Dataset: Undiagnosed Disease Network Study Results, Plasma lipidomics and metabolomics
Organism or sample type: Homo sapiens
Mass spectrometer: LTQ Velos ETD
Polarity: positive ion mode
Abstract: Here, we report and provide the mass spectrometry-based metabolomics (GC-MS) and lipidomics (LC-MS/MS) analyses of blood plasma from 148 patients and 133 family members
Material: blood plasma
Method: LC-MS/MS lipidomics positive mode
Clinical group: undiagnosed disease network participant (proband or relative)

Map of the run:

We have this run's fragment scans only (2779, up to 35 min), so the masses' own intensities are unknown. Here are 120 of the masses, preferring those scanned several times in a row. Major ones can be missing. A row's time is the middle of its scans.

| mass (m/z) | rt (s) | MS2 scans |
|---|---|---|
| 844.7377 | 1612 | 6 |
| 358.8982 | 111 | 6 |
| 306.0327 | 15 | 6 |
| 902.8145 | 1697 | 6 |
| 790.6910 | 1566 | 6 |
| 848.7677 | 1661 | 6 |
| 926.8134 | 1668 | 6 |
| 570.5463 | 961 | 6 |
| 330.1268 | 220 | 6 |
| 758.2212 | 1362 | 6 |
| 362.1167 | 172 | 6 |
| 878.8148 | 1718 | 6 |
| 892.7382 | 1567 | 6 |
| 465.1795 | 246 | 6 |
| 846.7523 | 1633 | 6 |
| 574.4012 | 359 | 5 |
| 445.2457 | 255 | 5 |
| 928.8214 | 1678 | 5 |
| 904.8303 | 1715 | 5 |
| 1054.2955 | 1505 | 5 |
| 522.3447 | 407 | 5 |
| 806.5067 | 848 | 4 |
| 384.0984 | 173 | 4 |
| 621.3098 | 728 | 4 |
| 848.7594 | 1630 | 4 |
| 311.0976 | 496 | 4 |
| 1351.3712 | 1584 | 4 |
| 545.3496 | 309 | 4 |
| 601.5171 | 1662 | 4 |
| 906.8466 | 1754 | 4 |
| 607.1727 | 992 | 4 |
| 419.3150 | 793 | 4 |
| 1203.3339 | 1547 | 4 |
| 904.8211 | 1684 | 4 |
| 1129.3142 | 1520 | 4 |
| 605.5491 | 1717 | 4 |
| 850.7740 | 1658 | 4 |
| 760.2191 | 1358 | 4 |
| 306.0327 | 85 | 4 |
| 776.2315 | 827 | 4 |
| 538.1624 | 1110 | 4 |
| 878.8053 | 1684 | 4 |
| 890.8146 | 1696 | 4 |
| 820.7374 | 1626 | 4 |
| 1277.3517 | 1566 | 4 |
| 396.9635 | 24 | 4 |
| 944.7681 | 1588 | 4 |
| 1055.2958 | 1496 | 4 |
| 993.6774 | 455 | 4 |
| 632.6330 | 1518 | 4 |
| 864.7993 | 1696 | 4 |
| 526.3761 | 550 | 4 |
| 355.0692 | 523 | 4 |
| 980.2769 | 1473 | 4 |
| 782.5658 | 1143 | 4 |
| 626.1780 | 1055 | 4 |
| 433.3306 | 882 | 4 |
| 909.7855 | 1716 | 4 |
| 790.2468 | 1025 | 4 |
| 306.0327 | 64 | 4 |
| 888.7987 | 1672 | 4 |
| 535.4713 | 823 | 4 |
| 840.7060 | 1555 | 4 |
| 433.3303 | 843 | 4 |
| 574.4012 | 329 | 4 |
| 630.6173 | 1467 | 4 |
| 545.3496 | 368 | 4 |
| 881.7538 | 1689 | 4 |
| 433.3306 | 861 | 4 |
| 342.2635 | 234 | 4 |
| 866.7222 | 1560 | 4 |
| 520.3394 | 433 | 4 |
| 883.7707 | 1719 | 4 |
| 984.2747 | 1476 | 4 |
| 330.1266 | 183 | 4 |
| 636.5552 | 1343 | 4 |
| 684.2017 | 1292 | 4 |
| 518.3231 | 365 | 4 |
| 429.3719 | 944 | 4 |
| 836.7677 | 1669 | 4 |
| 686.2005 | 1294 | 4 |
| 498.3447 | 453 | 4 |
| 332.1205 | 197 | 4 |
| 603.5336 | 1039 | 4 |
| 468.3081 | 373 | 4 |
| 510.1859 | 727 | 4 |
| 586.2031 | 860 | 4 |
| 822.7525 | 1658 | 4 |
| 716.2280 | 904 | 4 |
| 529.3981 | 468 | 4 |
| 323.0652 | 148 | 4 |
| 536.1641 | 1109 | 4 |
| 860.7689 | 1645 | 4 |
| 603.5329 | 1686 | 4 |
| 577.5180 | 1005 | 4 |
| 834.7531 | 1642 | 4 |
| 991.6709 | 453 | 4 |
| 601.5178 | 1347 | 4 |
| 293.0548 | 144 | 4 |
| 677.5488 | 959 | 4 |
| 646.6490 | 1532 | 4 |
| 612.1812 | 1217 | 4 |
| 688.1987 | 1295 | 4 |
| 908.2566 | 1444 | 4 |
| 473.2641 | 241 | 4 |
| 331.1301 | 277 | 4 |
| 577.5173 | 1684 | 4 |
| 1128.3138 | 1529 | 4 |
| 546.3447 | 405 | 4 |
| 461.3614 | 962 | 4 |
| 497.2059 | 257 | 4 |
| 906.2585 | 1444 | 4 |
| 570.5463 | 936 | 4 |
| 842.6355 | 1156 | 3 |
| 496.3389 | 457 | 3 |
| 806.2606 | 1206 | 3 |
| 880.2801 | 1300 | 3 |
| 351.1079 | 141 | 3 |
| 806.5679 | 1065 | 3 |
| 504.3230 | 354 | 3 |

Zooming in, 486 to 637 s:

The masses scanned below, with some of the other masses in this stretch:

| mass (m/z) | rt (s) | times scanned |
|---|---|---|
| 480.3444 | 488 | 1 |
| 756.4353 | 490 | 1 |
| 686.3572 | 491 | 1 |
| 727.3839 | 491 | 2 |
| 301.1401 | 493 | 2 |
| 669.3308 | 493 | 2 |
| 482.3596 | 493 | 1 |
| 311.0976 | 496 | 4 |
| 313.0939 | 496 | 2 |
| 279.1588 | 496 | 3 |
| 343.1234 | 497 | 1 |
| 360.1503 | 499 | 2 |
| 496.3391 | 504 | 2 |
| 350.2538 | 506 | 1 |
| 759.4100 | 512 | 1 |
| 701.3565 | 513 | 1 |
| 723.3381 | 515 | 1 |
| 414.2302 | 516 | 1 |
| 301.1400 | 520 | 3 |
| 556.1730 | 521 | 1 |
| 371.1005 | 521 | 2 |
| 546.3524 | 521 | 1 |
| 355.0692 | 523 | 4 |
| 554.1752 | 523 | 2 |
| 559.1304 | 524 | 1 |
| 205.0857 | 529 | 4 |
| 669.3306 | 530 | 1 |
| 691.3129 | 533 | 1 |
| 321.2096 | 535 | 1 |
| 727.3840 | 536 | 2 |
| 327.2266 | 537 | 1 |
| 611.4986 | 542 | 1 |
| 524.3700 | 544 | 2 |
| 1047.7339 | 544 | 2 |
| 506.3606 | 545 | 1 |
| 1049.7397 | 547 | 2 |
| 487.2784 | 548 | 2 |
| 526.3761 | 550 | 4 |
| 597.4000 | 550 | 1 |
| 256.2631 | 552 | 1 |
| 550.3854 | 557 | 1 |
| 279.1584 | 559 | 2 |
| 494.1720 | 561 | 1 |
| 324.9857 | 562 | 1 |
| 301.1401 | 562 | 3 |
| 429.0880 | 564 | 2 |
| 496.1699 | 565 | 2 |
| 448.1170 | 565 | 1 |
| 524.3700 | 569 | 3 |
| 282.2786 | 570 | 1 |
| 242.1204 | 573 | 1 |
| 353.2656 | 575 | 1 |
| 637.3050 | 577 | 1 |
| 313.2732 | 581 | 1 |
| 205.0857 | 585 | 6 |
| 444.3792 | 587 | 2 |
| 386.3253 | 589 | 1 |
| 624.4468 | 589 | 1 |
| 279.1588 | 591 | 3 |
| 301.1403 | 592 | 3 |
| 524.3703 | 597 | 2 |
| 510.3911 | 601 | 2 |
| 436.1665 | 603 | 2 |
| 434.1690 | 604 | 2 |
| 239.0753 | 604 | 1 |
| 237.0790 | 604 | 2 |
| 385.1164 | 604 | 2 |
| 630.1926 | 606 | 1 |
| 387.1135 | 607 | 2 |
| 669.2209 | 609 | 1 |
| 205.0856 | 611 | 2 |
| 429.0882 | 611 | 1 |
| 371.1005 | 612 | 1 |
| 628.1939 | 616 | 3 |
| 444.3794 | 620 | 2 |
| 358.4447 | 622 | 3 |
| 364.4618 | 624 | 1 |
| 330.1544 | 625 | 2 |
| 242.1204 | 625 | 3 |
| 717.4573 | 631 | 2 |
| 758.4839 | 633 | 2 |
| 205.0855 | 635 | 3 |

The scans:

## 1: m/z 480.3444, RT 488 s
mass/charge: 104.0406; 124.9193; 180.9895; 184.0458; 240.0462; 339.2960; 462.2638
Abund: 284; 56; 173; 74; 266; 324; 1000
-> Best ion formula, uncertain: C24H51NO6P+. This scan alone may not settle the call. Much of the strong signal is not assigned to this ion.

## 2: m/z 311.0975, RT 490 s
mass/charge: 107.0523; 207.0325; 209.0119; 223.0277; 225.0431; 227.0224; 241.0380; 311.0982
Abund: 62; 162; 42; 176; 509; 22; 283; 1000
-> Likely siloxane background ion. (p = 0.95)

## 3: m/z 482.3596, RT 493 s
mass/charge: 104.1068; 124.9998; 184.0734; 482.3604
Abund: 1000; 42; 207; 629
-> Probably LPC O-16:0, C24H52NO6P, as [M+H]+. (p = 0.84).
Assigned peaks:
  104.1068: C5H14NO+
  124.9998: C2H6O4P+
  184.0734: C5H15NO4P+
  482.3604: C24H53NO6P+ (precursor)

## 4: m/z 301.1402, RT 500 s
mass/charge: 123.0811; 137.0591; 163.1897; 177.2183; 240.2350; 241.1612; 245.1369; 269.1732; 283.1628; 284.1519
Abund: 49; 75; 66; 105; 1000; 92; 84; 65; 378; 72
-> The ion is C16H22NaO4+. This ion alone may not settle the call. Much of the strong signal is not assigned to this ion.

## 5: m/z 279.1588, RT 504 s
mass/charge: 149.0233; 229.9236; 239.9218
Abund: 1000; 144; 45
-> Likely formula C16H22O4 ([M+H]+, ion C16H23O4+). (p = 0.92). Class: Benzene and substituted derivatives.
Assigned peaks:
  149.0233: C8H5O3+

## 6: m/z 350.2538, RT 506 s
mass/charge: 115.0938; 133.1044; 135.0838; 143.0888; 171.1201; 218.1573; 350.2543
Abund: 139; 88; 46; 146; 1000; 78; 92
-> Tentative formulas, best first: C18H40NOS2+ 0.18. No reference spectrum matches.

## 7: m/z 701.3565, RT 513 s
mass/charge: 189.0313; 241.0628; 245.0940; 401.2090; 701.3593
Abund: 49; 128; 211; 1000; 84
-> Best ion formula, uncertain: C35H59O10P2+. (p = 0.75).
Assigned peaks:
  189.0313: C7H10O4P+
  241.0628: C11H14O4P+
  245.0940: C11H18O4P+
  401.2090: C20H34O6P+
  701.3593: C35H59O10P2+ (precursor)

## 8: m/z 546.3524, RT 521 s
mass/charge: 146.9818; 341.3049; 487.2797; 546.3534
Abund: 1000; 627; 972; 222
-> Probably LPC 18:0, C26H54NO7P, as [M+Na]+. (p = 0.74).
Assigned peaks:
  146.9818: C2H5NaO4P+
  341.3049: C21H41O3+
  487.2797: C23H45NaO7P+ (loss of C3H9N)
  546.3534: C26H54NNaO7P+ (precursor)

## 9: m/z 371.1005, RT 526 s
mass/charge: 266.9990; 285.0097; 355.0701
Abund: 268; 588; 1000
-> Likely siloxane background ion. This scan alone may not settle the call. (p = 0.93)

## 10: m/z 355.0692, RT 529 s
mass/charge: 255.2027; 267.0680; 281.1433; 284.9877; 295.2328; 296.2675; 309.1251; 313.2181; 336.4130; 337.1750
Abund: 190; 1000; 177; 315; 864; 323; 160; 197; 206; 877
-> Likely siloxane background ion. This scan alone may not settle the call. (p = 0.93)

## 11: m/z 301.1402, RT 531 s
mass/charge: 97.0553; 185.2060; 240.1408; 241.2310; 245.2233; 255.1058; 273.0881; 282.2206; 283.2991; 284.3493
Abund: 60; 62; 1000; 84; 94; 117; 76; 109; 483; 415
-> The ion is C16H22NaO4+. This scan alone may not settle the call. Much of the strong signal is not assigned to this ion.

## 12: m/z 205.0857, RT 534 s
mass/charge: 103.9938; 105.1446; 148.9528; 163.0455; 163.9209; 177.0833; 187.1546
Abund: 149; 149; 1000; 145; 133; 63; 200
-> Best ion formula, uncertain: C12H13O3+. This scan alone may not settle the call. Much of the strong signal is not assigned to this ion.

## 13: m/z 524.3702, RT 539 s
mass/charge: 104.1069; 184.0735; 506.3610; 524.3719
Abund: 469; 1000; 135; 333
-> LPC 18:0, C26H54NO7P, [M+H]+; lysophosphatidylcholine by its class-specific fragments. The spectrum gives chain length, not branching or attachment site.
Assigned peaks:
  104.1069: C5H14NO+
  184.0735: C5H15NO4P+
  506.3610: C26H53NO6P+ (loss of H2O)
  524.3719: C26H55NO7P+ (precursor)

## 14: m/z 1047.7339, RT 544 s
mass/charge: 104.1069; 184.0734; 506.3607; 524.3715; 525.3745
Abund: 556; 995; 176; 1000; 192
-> Elutes with scan 13, and the two masses fit one molecule, C26H54NO7P, as [M+H]+ there and [2M+H]+ here. That would make the ion C52H109N2O14P2+.
Assigned peaks:
  104.1069: C5H14NO+
  184.0734: C5H15NO4P+

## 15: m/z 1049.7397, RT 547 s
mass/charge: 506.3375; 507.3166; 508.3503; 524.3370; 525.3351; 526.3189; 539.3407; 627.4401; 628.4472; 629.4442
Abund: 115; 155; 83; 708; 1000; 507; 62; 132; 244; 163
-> The ion is C52H109N2O14P2+. The selected precursor is its M+2 isotope peak.

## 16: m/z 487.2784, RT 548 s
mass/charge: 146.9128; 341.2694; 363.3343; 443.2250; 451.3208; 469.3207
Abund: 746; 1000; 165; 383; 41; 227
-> Best ion formula, uncertain: C23H45NaO7P+. This scan alone may not settle the call.

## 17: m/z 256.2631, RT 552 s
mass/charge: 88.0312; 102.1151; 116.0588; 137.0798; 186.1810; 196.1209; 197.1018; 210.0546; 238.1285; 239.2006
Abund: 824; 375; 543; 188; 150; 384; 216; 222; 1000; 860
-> Best ion formula, uncertain: C16H34NO+. This scan alone may not settle the call. Much of the strong signal is not assigned to this ion.

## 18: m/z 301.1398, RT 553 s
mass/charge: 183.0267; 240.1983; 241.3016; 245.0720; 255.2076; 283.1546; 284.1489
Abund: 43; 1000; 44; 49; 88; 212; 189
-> The ion is C16H22NaO4+. This ion alone may not settle the call. Much of the strong signal is not assigned to this ion.

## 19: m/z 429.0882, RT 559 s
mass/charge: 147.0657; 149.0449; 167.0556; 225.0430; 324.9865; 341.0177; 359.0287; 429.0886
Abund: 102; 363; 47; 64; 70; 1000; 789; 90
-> Likely siloxane background ion. (p = 0.95)

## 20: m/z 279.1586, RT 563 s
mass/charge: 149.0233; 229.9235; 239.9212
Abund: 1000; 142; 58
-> Likely formula C16H22O4 ([M+H]+, ion C16H23O4+). (p = 0.92). Class: Benzene and substituted derivatives.
Assigned peaks:
  149.0233: C8H5O3+

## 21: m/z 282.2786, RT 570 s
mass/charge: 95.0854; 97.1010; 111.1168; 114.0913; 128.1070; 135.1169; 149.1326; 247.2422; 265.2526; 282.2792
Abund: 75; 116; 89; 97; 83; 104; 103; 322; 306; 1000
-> A weak lead: FA 18:1 amide, C18H35NO, [M+H]+. (p = 0.50).
Assigned peaks:
  95.0854: C7H11+
  97.1010: C7H13+
  111.1168: C8H15+
  114.0913: C6H12NO+
  128.1070: C7H14NO+
  135.1169: C10H15+
  149.1326: C11H17+
  247.2422: C18H31+ (loss of H2O + NH3)
  265.2526: C18H33O+ (loss of NH3)
  282.2792: C18H36NO+ (precursor)

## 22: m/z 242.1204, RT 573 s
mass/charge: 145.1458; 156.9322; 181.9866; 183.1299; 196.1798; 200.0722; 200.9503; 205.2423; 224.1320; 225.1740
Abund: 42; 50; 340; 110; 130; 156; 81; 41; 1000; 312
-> Best ion formula, uncertain: C12H20NO2S+. This scan alone may not settle the call. Much of the strong signal is not assigned to this ion.

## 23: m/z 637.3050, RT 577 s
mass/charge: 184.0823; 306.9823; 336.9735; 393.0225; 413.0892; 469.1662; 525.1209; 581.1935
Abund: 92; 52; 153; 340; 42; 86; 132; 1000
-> Best ion formula, uncertain: C33H51O8P2+. This scan alone may not settle the call. Much of the strong signal is not assigned to this ion.

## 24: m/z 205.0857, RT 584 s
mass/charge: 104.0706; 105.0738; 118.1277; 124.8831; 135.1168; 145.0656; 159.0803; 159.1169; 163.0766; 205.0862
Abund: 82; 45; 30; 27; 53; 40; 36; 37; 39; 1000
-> Best ion formula, uncertain: C12H13O3+. This scan alone may not settle the call.

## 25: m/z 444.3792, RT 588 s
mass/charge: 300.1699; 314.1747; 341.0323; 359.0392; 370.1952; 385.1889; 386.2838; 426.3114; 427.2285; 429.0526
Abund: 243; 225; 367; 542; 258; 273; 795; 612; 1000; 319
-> Likely siloxane background ion. This scan alone may not settle the call. (p = 0.93)

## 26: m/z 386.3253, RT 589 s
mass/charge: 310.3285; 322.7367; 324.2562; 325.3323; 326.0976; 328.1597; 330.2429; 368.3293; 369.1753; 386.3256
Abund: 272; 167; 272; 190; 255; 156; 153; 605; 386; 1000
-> Best ion formula, uncertain: C22H44NO4+.

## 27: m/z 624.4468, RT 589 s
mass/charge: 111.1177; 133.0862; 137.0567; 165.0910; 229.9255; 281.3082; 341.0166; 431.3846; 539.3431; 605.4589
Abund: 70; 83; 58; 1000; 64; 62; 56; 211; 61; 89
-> Likely formula C35H58O8 ([M+NH4]+, ion C35H62NO8+). (p = 0.76). Class: Prenol lipids. This scan alone may not settle the call.
Assigned peaks:
  111.1177: C8H15+
  165.0910: C10H13O2+
Possible structures for C35H58O8 [M+NH4]+ (probability):
  Cc1c(C)c2c(c(C)c1OC1OC(C(=O)O)C(O)C(O)C1O)CCC(C)(CCCC(C)CCCC(C)CCCC(C)C)O2 (in silico) 0.11
  not listed 0.89

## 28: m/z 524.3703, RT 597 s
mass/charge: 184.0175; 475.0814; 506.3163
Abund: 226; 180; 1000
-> Best ion formula, uncertain: C26H55NO7P+. This scan alone may not settle the call. Much of the strong signal is not assigned to this ion.

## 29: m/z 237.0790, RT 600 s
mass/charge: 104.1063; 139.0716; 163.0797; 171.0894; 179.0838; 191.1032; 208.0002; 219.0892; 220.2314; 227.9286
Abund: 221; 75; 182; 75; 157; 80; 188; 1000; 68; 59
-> Mass differences fit C2H2O3 to 163.0797. Formula: undetermined. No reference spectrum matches.

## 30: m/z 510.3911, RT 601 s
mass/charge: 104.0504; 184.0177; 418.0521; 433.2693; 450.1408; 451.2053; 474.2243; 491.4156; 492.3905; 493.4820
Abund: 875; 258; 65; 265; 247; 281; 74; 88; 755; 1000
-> Best ion formula, uncertain: C26H57NO6P+. This scan alone may not settle the call. Much of the strong signal is not assigned to this ion.

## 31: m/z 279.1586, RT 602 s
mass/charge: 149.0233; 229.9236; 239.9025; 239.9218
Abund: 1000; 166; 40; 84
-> Likely formula C16H22O4 ([M+H]+, ion C16H23O4+). (p = 0.79). Class: Benzene and substituted derivatives. This scan alone may not settle the call.
Assigned peaks:
  149.0233: C8H5O3+
Possible structures for C16H22O4 [M+H]+ (probability):
  Dibutyl phthalate, CCCCOC(=O)c1ccccc1C(=O)OCCCC 0.29
  Octyl hydrogen phthalate, CCCCCCCCOC(=O)c1ccccc1C(=O)O 0.06
  Diisobutyl phthalate, CC(C)COC(=O)c1ccccc1C(=O)OCC(C)C 0.05
  not listed 0.60

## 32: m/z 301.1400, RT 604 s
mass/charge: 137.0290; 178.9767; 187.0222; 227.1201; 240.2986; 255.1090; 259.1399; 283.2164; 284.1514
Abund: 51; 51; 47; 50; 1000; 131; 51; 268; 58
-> Best ion formula, uncertain: C16H22NaO4+. This scan alone may not settle the call. Much of the strong signal is not assigned to this ion.

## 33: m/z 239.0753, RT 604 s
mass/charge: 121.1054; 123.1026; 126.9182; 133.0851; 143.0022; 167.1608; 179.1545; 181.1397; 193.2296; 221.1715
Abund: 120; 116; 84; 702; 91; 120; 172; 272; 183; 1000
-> Formula: undetermined. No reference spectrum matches.

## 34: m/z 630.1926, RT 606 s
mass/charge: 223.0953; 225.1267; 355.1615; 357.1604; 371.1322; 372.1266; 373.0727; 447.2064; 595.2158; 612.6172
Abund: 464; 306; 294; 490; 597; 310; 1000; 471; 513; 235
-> Best ion formula, uncertain: C29H37BrN5O6+. This scan alone may not settle the call. (p = 0.63).
Assigned peaks:
  223.0953: C10H13N3O3+•
  225.1267: C16H17O+
  357.1604: C23H21N2O2+
  371.1322: C17H28BrN2O2+
  372.1266: C16H27BrN3O2+
  373.0727: C10H22BrN4O6+
  447.2064: C28H25N5O+•

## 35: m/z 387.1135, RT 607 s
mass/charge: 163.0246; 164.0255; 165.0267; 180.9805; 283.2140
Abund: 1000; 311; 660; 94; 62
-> Tentative formulas, best first: C14H19N4O9+ 0.29. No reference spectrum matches.

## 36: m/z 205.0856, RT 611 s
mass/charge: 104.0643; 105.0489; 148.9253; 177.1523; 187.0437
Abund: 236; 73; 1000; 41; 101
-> Best ion formula, uncertain: C12H13O3+. This scan alone may not settle the call. Much of the strong signal is not assigned to this ion.

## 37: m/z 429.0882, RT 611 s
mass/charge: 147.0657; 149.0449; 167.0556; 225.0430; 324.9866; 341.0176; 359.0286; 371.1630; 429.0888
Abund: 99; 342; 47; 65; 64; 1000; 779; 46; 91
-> Likely siloxane background ion. (p = 0.95)

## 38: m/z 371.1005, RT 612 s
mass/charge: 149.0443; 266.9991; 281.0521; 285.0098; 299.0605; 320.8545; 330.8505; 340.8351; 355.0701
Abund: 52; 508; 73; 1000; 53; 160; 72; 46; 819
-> Likely siloxane background ion. This scan alone may not settle the call. (p = 0.93)

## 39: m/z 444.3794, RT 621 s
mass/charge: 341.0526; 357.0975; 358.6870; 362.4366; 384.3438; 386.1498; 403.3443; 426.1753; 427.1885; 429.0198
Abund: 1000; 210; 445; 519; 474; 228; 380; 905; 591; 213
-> Likely siloxane background ion. This scan alone may not settle the call. (p = 0.93)

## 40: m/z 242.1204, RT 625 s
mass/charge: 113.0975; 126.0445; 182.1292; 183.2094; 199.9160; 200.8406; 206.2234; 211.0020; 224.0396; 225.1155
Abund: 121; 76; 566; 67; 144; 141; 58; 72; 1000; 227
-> Best ion formula, uncertain: C12H20NO2S+. This scan alone may not settle the call. Much of the strong signal is not assigned to this ion.

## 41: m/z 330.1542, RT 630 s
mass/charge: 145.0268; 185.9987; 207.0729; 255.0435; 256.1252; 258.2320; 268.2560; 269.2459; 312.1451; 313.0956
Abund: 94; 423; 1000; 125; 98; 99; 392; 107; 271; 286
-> Mass differences fit H2O to 312.1451. Formula: undetermined. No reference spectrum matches.

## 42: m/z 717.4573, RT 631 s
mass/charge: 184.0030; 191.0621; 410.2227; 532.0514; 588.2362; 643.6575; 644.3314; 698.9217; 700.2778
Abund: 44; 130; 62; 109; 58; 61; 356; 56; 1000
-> Best ion formula, uncertain: C42H61N4O6+. This scan alone may not settle the call. Much of the strong signal is not assigned to this ion.

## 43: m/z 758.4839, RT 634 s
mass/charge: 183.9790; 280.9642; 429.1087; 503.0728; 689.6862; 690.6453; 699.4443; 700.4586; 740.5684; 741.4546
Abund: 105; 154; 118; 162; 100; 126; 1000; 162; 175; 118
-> Best ion formula, uncertain: C44H64N5O6+. This ion alone may not settle the call.

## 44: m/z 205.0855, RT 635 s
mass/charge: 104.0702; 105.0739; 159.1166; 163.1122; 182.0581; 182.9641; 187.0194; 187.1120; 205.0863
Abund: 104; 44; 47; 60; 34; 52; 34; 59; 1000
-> Best ion formula, uncertain: C12H13O3+. This scan alone may not settle the call.

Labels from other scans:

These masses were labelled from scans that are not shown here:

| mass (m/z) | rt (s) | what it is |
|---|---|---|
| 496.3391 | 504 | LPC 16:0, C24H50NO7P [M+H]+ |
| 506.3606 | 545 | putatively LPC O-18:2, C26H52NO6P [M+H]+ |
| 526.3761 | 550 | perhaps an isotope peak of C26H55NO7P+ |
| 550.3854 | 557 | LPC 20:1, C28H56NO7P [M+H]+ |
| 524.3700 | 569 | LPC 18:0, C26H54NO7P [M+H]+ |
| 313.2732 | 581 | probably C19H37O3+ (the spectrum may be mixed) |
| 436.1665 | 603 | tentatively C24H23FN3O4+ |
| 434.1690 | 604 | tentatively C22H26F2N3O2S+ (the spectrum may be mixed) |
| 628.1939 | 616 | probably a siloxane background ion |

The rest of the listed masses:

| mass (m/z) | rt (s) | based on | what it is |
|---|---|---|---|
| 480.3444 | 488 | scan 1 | tentatively C24H51NO6P+ (the spectrum may be mixed) |
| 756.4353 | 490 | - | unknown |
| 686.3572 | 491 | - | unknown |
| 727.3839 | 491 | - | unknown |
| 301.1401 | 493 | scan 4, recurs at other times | probably C16H22NaO4+ (the spectrum may be mixed) (perhaps background, or a peak's tail) |
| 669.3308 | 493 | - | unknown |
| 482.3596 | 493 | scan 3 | likely LPC O-16:0, C24H52NO6P [M+H]+ |
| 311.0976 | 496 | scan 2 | probably a siloxane background ion |
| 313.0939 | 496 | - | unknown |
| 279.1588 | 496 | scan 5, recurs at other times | probably C16H22O4 [M+H]+ (perhaps background, or a peak's tail) |
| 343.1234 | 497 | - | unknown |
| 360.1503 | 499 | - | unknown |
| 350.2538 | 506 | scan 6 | unknown |
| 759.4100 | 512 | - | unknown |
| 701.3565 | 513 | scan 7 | tentatively C35H59O10P2+ |
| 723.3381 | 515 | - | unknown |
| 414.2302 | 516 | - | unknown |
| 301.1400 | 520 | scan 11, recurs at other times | probably C16H22NaO4+ (the spectrum may be mixed) (perhaps background, or a peak's tail) |
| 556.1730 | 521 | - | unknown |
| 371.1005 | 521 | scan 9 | probably a siloxane background ion |
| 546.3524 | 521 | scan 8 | likely LPC 18:0, C26H54NO7P [M+Na]+ |
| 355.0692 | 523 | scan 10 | probably a siloxane background ion |
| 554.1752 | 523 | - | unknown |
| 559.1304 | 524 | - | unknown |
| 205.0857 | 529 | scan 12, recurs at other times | tentatively C12H13O3+ (the spectrum may be mixed) (perhaps background, or a peak's tail) |
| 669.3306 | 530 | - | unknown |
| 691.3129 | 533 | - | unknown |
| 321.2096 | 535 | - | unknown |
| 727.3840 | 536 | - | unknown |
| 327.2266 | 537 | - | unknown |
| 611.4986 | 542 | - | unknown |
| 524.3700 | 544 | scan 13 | LPC 18:0, C26H54NO7P [M+H]+ |
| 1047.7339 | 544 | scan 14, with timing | probably [2M+H]+ of the molecule that gives 524.3700 (LPC 18:0) |
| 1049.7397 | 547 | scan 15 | perhaps an isotope peak of C52H109N2O14P2+ |
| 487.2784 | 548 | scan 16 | tentatively C23H45NaO7P+ |
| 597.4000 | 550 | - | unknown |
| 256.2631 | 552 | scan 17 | tentatively C16H34NO+ (the spectrum may be mixed) |
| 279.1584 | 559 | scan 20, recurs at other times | probably C16H22O4 [M+H]+ (perhaps background, or a peak's tail) |
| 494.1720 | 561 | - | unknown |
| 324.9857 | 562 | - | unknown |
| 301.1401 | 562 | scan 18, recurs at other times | probably C16H22NaO4+ (the spectrum may be mixed) (perhaps background, or a peak's tail) |
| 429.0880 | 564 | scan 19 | probably a siloxane background ion |
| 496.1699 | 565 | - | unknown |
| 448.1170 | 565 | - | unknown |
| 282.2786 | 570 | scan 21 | tentatively FA 18:1 amide, C18H35NO [M+H]+, usually a lab contaminant |
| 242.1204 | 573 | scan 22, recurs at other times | tentatively C12H20NO2S+ (the spectrum may be mixed) (perhaps background, or a peak's tail) |
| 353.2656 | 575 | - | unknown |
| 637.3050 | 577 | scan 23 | tentatively C33H51O8P2+ (the spectrum may be mixed) |
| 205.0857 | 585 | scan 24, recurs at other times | tentatively C12H13O3+ (perhaps background, or a peak's tail) |
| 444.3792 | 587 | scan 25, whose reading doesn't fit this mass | unknown |
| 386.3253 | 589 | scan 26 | tentatively C22H44NO4+ |
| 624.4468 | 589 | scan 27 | probably C35H58O8 [M+NH4]+ |
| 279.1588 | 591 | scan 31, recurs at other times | probably C16H22O4 [M+H]+ (perhaps background, or a peak's tail) |
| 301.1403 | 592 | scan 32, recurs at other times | tentatively C16H22NaO4+ (the spectrum may be mixed) (perhaps background, or a peak's tail) |
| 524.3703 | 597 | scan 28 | tentatively C26H55NO7P+ (the spectrum may be mixed) |
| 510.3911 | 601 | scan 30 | tentatively C26H57NO6P+ (the spectrum may be mixed) |
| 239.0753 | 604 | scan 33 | unknown |
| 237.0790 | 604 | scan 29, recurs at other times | unknown (perhaps background, or a peak's tail) |
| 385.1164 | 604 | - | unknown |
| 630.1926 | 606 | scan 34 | tentatively C29H37BrN5O6+ |
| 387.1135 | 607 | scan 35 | unknown |
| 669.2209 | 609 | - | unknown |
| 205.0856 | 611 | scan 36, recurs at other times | tentatively C12H13O3+ (the spectrum may be mixed) (perhaps background, or a peak's tail) |
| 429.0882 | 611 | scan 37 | probably a siloxane background ion |
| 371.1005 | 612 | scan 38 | probably a siloxane background ion |
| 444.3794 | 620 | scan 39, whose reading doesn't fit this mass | unknown |
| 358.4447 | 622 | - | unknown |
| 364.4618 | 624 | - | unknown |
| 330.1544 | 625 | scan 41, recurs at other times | unknown (perhaps background, or a peak's tail) |
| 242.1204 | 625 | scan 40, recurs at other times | tentatively C12H20NO2S+ (the spectrum may be mixed) (perhaps background, or a peak's tail) |
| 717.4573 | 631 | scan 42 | tentatively C42H61N4O6+ (the spectrum may be mixed) |
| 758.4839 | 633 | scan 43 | tentatively C44H64N5O6+ |
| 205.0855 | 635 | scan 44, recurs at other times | tentatively C12H13O3+ (perhaps background, or a peak's tail) |

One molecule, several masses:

- At 544 s, 2 masses probably come from one molecule, LPC 18:0 (C26H54NO7P): 524.3700 [M+H]+ and 1047.7339 [2M+H]+.